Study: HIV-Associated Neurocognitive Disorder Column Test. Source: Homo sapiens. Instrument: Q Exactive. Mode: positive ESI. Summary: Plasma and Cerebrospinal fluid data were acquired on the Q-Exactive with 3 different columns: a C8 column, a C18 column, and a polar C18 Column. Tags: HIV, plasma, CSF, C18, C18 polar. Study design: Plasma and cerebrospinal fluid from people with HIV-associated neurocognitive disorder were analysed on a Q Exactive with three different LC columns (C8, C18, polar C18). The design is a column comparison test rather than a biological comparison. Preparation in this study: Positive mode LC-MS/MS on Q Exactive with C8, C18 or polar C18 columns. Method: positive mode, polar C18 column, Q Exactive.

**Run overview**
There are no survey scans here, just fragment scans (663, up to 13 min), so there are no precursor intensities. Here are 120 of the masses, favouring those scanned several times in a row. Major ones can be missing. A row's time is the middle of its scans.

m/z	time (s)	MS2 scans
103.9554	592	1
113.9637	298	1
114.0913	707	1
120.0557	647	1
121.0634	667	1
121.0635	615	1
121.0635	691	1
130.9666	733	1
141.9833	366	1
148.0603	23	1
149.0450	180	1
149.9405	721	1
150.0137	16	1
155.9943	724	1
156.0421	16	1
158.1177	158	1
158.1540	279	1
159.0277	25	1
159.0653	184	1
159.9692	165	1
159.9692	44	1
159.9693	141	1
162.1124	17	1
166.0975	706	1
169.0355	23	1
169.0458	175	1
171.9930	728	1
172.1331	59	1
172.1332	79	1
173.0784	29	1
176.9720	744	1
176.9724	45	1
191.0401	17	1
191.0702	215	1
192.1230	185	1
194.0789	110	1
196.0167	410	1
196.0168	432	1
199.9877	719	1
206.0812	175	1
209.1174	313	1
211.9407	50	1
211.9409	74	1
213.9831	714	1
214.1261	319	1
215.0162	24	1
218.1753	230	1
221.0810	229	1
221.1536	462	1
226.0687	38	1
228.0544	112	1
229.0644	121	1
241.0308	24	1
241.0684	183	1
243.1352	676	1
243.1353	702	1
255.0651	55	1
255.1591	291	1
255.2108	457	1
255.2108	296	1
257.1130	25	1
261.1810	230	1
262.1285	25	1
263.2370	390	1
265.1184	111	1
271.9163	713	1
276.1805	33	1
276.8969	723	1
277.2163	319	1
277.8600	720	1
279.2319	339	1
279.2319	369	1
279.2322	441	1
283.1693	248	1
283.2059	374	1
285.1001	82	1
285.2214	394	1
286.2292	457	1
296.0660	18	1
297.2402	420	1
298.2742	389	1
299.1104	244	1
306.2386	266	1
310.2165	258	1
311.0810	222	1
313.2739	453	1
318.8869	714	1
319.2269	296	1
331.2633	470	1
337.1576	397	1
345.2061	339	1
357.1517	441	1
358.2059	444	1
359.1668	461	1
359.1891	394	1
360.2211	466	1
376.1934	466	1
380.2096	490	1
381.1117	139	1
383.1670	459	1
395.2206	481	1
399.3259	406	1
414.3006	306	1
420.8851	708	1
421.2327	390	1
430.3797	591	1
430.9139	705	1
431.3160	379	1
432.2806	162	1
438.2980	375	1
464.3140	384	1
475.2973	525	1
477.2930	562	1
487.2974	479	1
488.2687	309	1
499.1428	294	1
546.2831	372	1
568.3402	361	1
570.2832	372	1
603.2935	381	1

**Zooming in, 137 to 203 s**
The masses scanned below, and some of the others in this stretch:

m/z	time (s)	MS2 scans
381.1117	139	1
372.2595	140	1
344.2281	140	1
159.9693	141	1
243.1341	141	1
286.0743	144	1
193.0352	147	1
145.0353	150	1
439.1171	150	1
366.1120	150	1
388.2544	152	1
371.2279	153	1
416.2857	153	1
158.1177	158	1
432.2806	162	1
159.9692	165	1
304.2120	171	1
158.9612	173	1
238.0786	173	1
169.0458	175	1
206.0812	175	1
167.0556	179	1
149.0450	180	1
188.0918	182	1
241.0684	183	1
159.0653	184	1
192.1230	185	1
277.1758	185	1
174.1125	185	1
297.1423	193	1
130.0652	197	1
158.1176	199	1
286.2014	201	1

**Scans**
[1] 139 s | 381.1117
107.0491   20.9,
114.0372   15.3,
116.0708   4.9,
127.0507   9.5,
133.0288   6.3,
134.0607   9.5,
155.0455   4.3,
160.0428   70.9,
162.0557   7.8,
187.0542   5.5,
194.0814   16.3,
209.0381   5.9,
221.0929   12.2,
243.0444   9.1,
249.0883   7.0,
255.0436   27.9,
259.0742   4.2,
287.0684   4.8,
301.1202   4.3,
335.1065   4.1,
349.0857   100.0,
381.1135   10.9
Likely formula C17H20N2O6S ([M+H]+, ion C17H21N2O6S+).
Annotated peaks:
- 107.0491: C7H7O+
- 114.0372: C5H8NS+
- 116.0708: C5H10NO2+
- 127.0507: C5H7N2O2+
- 133.0288: C8H5O2+
- 134.0607: C8H8NO+
- 155.0455: C6H7N2O3+
- 160.0428: C6H10NO2S+
- 162.0557: C9H8NO2+
- 194.0814: C10H12NO3+
- 221.0929: C11H13N2O3+
- 243.0444: C9H11N2O4S+
- 255.0436: C10H11N2O4S+
- 259.0742: C10H15N2O4S+
- 335.1065: C16H19N2O4S+
- 349.0857: C16H17N2O5S+
- 381.1135: C17H21N2O6S+ (precursor)
Possible structures for C17H20N2O6S [M+H]+ (probability):
- COC1(NC(=O)COc2ccccc2)C(=O)N2C(C(=O)O)C(C)(C)SC21 0.14
- not listed 0.86

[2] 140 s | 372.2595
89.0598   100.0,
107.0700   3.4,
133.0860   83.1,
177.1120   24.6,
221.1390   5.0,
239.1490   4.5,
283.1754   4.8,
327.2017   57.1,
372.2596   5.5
Likely formula C16H34O8 ([M+NH4]+, ion C16H38NO8+).
Annotated peaks:
- 89.0598: C4H9O2+
- 133.0860: C6H13O3+
- 177.1120: C8H17O4+
- 239.1490: C10H23O6+
- 283.1754: C12H27O7+
- 327.2017: C14H31O8+
- 372.2596: C16H38NO8+ (precursor)
Possible structures for C16H34O8 [M+NH4]+ (probability):
- CCOCCOCCOCCOCCOCCOCCOCCO 0.20
- not listed 0.80

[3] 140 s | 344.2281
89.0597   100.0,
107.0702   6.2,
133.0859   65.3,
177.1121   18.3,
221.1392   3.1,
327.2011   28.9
C14H30O8, seen as [M+NH4]+; assigned to heptaethylene glycol, OCCOCCOCCOCCOCCOCCOCCO. Class: Organooxygen compounds.
Annotated peaks:
- 89.0597: C4H9O2+
- 107.0702: C4H11O3+
- 133.0859: C6H13O3+
- 177.1121: C8H17O4+
- 327.2011: C14H31O8+
Possible structures for C14H30O8 [M+NH4]+ (probability):
- heptaethylene glycol, OCCOCCOCCOCCOCCOCCOCCO 0.95
- not listed 0.05

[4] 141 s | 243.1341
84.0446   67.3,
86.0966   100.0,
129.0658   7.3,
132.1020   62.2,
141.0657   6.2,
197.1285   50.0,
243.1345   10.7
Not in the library, but it fragments like Pyroglutamylvaline (CC(C)C(NC(=O)C1CCC(=O)N1)C(=O)O) offset by +14.0157 = +CH2. So [M+H]+ of C11H18N2O4. Likely change: one more CH2 (methylated form or homolog). The link is tentative.
Annotated peaks:
- 84.0446: C4H6NO+
- 86.0966: C5H12N+
- 129.0658: C5H9N2O2+
- 132.1020: C6H14NO2+
- 197.1285: C10H17N2O2+
- 243.1345: C11H19N2O4+ (precursor)

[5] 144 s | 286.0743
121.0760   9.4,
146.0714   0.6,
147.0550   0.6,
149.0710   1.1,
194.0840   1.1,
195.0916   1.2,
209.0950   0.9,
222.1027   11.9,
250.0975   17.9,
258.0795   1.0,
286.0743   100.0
[M+H]+ of C15H12ClN3O, probably 7-Aminoclonazepam, Nc1ccc2c(c1)C(c1ccccc1Cl)=NCC(=O)N2.
Annotated peaks:
- 121.0760: C7H9N2+
- 149.0710: C8H9N2O+
- 195.0916: C13H11N2+
- 222.1027: C14H12N3+
- 250.0975: C15H12N3O+
- 258.0795: C14H13ClN3+
- 286.0743: C15H13ClN3O+ (precursor)
Possible structures for C15H12ClN3O [M+H]+ (probability):
- 7-Aminoclonazepam, Nc1ccc2c(c1)C(c1ccccc1Cl)=NCC(=O)N2 0.73
- Cc1cc2c(cn1)C(c1ccccc1Cl)=NCC(=O)N2 0.03
- not listed 0.24

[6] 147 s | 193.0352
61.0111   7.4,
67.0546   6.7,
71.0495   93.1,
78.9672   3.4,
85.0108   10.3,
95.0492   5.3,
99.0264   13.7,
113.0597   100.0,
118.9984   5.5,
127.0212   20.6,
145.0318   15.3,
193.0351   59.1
Best ion formula, uncertain: C7H13O2S2+.
Annotated peaks:
- 61.0111: C2H5S+
- 67.0546: C5H7+
- 71.0495: C4H7O+
- 85.0108: C4H5S+
- 95.0492: C6H7O+
- 99.0264: C5H7S+
- 113.0597: C6H9O2+
- 118.9984: C4H7S2+
- 127.0212: C6H7OS+
- 145.0318: C6H9O2S+
- 193.0351: C7H13O2S2+ (precursor)
Possible structures for C7H12O2S2 [M+H]+ (probability):
- 2-[1-[(methyldisulfanyl)methyl]cyclopropyl]acetic acid, CSSCC1(CC(=O)O)CC1 0.14
- not listed 0.86

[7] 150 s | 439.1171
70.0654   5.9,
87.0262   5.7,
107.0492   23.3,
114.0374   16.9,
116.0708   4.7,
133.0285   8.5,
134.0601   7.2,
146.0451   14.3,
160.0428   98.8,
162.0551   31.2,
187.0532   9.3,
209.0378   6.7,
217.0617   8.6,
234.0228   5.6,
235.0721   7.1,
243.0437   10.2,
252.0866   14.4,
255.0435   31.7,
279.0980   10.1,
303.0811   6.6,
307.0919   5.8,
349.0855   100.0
Best ion formula, uncertain: C19H23N2O8S+.
Annotated peaks:
- 70.0654: C4H8N+
- 87.0262: C4H7S+
- 107.0492: C7H7O+
- 114.0374: C5H8NS+
- 116.0708: C5H10NO2+
- 133.0285: C8H5O2+
- 134.0601: C8H8NO+
- 146.0451: C5H8NO4+
- 160.0428: C6H10NO2S+
- 162.0551: C9H8NO2+
- 187.0532: C7H11N2O2S+
- 217.0617: C11H9N2O3+
- 234.0228: C11H8NO3S+
- 235.0721: C11H11N2O4+
- 252.0866: C12H14NO5+
- 279.0980: C13H15N2O5+
- 307.0919: C14H15N2O6+
- 349.0855: C16H17N2O5S+

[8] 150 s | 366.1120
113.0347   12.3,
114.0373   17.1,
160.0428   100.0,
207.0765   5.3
Likely formula C16H19N3O5S ([M+H]+, ion C16H20N3O5S+).
Annotated peaks:
- 113.0347: C4H5N2O2+
- 114.0373: C5H8NS+
- 160.0428: C6H10NO2S+
- 207.0765: C10H11N2O3+
Possible structures for C16H19N3O5S [M+H]+ (probability):
- amoxicillin diketopiperazine, CC1(C)SC(C2NC(=O)C(c3ccc(O)cc3)NC2=O)NC1C(=O)O 0.18
- not listed 0.82

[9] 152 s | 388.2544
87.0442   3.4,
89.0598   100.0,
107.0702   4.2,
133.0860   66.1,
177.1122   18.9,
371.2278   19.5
C16H34O9, seen as [M+NH4]+; assigned to Octaethylene glycol, OCCOCCOCCOCCOCCOCCOCCOCCO.
Annotated peaks:
- 89.0598: C4H9O2+
- 107.0702: C4H11O3+
- 133.0860: C6H13O3+
- 177.1122: C8H17O4+
- 371.2278: C16H35O9+
Possible structures for C16H34O9 [M+NH4]+ (probability):
- Octaethylene glycol, OCCOCCOCCOCCOCCOCCOCCOCCO 0.91
- not listed 0.09

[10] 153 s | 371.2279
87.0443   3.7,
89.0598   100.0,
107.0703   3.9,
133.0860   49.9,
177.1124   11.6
Elutes with scan 9, and together they fit one molecule, C16H34O9, as [M+NH4]+ there and [M+H]+ here. The ion is then C16H35O9+.
Annotated peaks:
- 89.0598: C4H9O2+
- 133.0860: C6H13O3+
- 177.1124: C8H17O4+

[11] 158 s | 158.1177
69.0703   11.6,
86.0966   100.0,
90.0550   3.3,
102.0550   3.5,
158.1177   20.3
Ion formula C8H16NO2+; adduct and structure open.
Annotated peaks:
- 69.0703: C5H9+
- 86.0966: C5H12N+
- 158.1177: C8H16NO2+ (precursor)

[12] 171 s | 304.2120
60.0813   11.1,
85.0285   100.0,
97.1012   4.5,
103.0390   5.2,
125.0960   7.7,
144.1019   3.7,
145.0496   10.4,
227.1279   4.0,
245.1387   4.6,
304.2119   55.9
CAR 8:0;O, C15H29NO5, [M+H]+; acylcarnitine by its class-specific fragments.
Annotated peaks:
- 60.0813: C3H10N+
- 85.0285: C4H5O2+
- 97.1012: C7H13+
- 103.0390: C4H7O3+
- 125.0960: C8H13O+
- 145.0496: C6H9O4+
- 245.1387: C12H21O5+
- 304.2119: C15H30NO5+ (precursor)

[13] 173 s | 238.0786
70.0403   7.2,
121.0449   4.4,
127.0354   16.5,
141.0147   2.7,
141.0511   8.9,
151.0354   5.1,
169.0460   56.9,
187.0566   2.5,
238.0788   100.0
Likely formula C11H9F2N3O ([M+H]+, ion C11H10F2N3O+).
Annotated peaks:
- 121.0449: C8H6F+
- 127.0354: C7H5F2+
- 141.0147: C7H3F2O+
- 141.0511: C8H7F2+
- 151.0354: C9H5F2+
- 169.0460: C9H7F2O+
- 238.0788: C11H10F2N3O+ (precursor)
Possible structures for C11H9F2N3O [M+H]+ (probability):
- Fc1ccc(C2(Cn3cncn3)CO2)c(F)c1 0.49
- not listed 0.51

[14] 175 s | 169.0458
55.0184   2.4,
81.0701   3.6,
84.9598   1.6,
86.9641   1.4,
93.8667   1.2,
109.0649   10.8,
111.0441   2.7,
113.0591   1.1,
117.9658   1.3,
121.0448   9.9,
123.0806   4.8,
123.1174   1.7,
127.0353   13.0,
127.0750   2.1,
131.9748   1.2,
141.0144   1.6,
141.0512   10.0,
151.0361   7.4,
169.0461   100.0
Ion formula C9H7F2O+; adduct and structure open. May be an in-source fragment.
Annotated peaks:
- 55.0184: C3H3O+
- 121.0448: C8H6F+
- 127.0353: C7H5F2+
- 141.0144: C7H3F2O+
- 141.0512: C8H7F2+
- 151.0361: C9H5F2+
- 169.0461: C9H7F2O+ (precursor)

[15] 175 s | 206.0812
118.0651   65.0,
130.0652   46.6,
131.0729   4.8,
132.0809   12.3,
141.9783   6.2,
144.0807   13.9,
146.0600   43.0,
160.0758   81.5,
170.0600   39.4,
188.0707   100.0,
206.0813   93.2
Level 2: Indolelactic acid | C11H11NO3 | [M+H]+ | O=C(O)C(O)Cc1c[nH]c2ccccc12.
Annotated peaks:
- 118.0651: C8H8N+
- 130.0652: C9H8N+ indolylmethyl (quinolinium)
- 132.0809: C9H10N+
- 144.0807: C10H10N+
- 146.0600: C9H8NO+
- 160.0758: C10H10NO+
- 170.0600: C11H8NO+
- 188.0707: C11H10NO2+
- 206.0813: C11H12NO3+ (precursor)

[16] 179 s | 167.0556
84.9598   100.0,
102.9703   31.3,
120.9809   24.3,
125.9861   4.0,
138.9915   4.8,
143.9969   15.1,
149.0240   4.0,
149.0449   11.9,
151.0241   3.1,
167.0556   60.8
Losses from the precursor: H2O to 149.0449. By mass alone: 149.0449 C5H9O5+.

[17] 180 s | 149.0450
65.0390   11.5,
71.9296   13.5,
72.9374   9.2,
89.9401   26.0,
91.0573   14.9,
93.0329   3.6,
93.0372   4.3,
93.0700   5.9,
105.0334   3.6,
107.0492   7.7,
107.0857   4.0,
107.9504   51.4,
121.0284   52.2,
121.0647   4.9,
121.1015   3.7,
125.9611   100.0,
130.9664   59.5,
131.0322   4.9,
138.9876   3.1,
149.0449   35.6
Unknown.

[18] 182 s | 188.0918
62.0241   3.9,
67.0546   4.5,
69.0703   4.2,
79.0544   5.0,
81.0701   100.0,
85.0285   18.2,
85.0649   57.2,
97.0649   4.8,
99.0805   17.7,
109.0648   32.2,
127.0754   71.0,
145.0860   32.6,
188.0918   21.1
Best ion formula, uncertain: C8H14NO4+.
Annotated peaks:
- 67.0546: C5H7+
- 69.0703: C5H9+
- 79.0544: C6H7+
- 81.0701: C6H9+
- 85.0285: C4H5O2+
- 85.0649: C5H9O+
- 97.0649: C6H9O+
- 99.0805: C6H11O+
- 109.0648: C7H9O+
- 127.0754: C7H11O2+
- 145.0860: C7H13O3+
- 188.0918: C8H14NO4+ (precursor)

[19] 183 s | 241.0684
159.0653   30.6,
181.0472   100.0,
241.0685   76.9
C9H14O6, seen as [M+Na]+; assigned to triacetin, CC(=O)OCC(COC(C)=O)OC(C)=O.
Annotated peaks:
- 159.0653: C7H11O4+
- 181.0472: C7H10NaO4+
- 241.0685: C9H14NaO6+ (precursor)
Possible structures for C9H14O6 [M+Na]+ (probability):
- triacetin, CC(=O)OCC(COC(C)=O)OC(C)=O 0.91
- not listed 0.09

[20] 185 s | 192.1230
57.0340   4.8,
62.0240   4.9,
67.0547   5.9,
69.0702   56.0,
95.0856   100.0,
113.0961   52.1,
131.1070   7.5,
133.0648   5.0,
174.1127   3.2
Ion formula C8H18NO4+; adduct and structure open.
Annotated peaks:
- 57.0340: C3H5O+
- 62.0240: CH4NO2+
- 67.0547: C5H7+
- 69.0702: C5H9+
- 95.0856: C7H11+
- 113.0961: C7H13O+
- 131.1070: C7H15O2+

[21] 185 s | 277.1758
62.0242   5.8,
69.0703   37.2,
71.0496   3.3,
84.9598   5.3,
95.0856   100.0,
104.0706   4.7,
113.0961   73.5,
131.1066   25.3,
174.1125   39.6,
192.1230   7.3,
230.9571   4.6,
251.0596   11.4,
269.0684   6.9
[M+H]+ of C12H24N2O5; best candidate, uncertain: CC(O)CC(C)(COC(N)=O)COC(=O)NC(C)C. Class: Carboxylic acids and derivatives.
Annotated peaks:
- 62.0242: CH4NO2+
- 69.0703: C5H9+
- 95.0856: C7H11+
- 104.0706: C4H10NO2+
- 113.0961: C7H13O+
- 131.1066: C7H15O2+
- 174.1125: C8H16NO3+
- 192.1230: C8H18NO4+
Possible structures for C12H24N2O5 [M+H]+ (probability):
- CC(O)CC(C)(COC(N)=O)COC(=O)NC(C)C 0.53
- CCCNC(=O)OCC(C)(COC(N)=O)CC(C)O (in silico) 0.03
- not listed 0.44

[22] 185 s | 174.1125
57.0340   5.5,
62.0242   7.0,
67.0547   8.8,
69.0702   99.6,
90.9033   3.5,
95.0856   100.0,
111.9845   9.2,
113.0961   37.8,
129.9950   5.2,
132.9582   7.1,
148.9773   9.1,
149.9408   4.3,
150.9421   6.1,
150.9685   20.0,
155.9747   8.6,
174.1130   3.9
Ion formula C8H16NO3+; adduct and structure open.
Annotated peaks:
- 57.0340: C3H5O+
- 62.0242: CH4NO2+
- 67.0547: C5H7+
- 69.0702: C5H9+
- 95.0856: C7H11+
- 113.0961: C7H13O+
- 174.1130: C8H16NO3+ (precursor)

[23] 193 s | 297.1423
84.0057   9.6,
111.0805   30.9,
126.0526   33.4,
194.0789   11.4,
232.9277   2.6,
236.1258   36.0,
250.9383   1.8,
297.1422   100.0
Likely formula C12H22N2O5 ([M+Na]+, ion C12H22N2NaO5+).
Annotated peaks:
- 84.0057: CH3NNaO2+
- 111.0805: C7H11O+
- 126.0526: C4H9NNaO2+
- 194.0789: C8H13NNaO3+
- 236.1258: C11H19NNaO3+
- 297.1422: C12H22N2NaO5+ (precursor)
Possible structures for C12H22N2O5 [M+Na]+ (probability):
- CC(=O)CC(C)(COC(N)=O)COC(=O)NC(C)C (in silico) 0.13
- not listed 0.87

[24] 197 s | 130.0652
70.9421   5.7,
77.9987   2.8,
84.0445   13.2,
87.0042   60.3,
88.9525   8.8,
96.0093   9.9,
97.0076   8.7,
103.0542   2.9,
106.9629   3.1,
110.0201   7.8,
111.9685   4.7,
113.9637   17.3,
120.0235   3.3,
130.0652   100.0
Best ion formula, uncertain: C9H8N+. This spectrum alone may not be enough to confirm it.

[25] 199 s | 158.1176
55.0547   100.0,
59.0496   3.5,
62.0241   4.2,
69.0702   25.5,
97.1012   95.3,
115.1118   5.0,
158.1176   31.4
Ion formula C8H16NO2+; adduct and structure open.
Annotated peaks:
- 55.0547: C4H7+
- 62.0241: CH4NO2+
- 69.0702: C5H9+
- 97.1012: C7H13+
- 115.1118: C7H15O+
- 158.1176: C8H16NO2+ (precursor)

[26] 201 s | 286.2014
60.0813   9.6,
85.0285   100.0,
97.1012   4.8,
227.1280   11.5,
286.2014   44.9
Ion formula C15H28NO4+; adduct and structure open.
Annotated peaks:
- 60.0813: C3H10N+
- 85.0285: C4H5O2+
- 97.1012: C7H13+
- 227.1280: C12H19O4+
- 286.2014: C15H28NO4+ (precursor)

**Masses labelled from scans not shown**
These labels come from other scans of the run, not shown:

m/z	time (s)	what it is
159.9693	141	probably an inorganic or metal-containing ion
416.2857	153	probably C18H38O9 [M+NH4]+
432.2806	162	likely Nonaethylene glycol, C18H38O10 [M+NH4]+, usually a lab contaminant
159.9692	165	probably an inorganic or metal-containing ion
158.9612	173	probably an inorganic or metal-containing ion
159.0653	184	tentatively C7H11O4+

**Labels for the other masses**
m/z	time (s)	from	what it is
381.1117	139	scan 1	probably C17H20N2O6S [M+H]+
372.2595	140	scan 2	probably C16H34O8 [M+NH4]+
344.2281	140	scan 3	heptaethylene glycol, C14H30O8 [M+NH4]+, usually a lab contaminant
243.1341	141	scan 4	probably C11H18N2O4 [M+H]+
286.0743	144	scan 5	likely 7-Aminoclonazepam, C15H12ClN3O [M+H]+
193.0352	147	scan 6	tentatively C7H13O2S2+
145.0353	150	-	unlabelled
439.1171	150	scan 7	tentatively C19H23N2O8S+
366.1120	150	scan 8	probably C16H19N3O5S [M+H]+
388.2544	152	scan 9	Octaethylene glycol, C16H34O9 [M+NH4]+, usually a lab contaminant
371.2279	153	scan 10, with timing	probably [M+H]+ of the molecule that gives 388.2544 (Octaethylene glycol), usually a lab contaminant
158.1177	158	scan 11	C8H16NO2+
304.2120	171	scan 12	CAR 8:0;O, C15H29NO5 [M+H]+
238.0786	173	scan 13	probably C11H9F2N3O [M+H]+
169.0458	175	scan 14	probably C9H7F2O+
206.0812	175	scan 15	putatively Indolelactic acid, C11H11NO3 [M+H]+
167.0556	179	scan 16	unlabelled
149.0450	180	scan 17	unlabelled
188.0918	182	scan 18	tentatively C8H14NO4+
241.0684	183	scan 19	triacetin, C9H14O6 [M+Na]+
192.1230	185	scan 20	C8H18NO4+
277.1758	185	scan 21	tentatively CC(O)CC(C)(COC(N)=O)COC(=O)NC(C)C, C12H24N2O5 [M+H]+
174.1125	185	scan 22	C8H16NO3+
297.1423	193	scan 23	probably C12H22N2O5 [M+Na]+
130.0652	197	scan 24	tentatively C9H8N+
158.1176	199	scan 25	C8H16NO2+
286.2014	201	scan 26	C15H28NO4+

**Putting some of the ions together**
- At 152 s, 2 masses probably come from one molecule, Octaethylene glycol (C16H34O9), usually a lab contaminant: 388.2544 [M+NH4]+ and 371.2279 [M+H]+.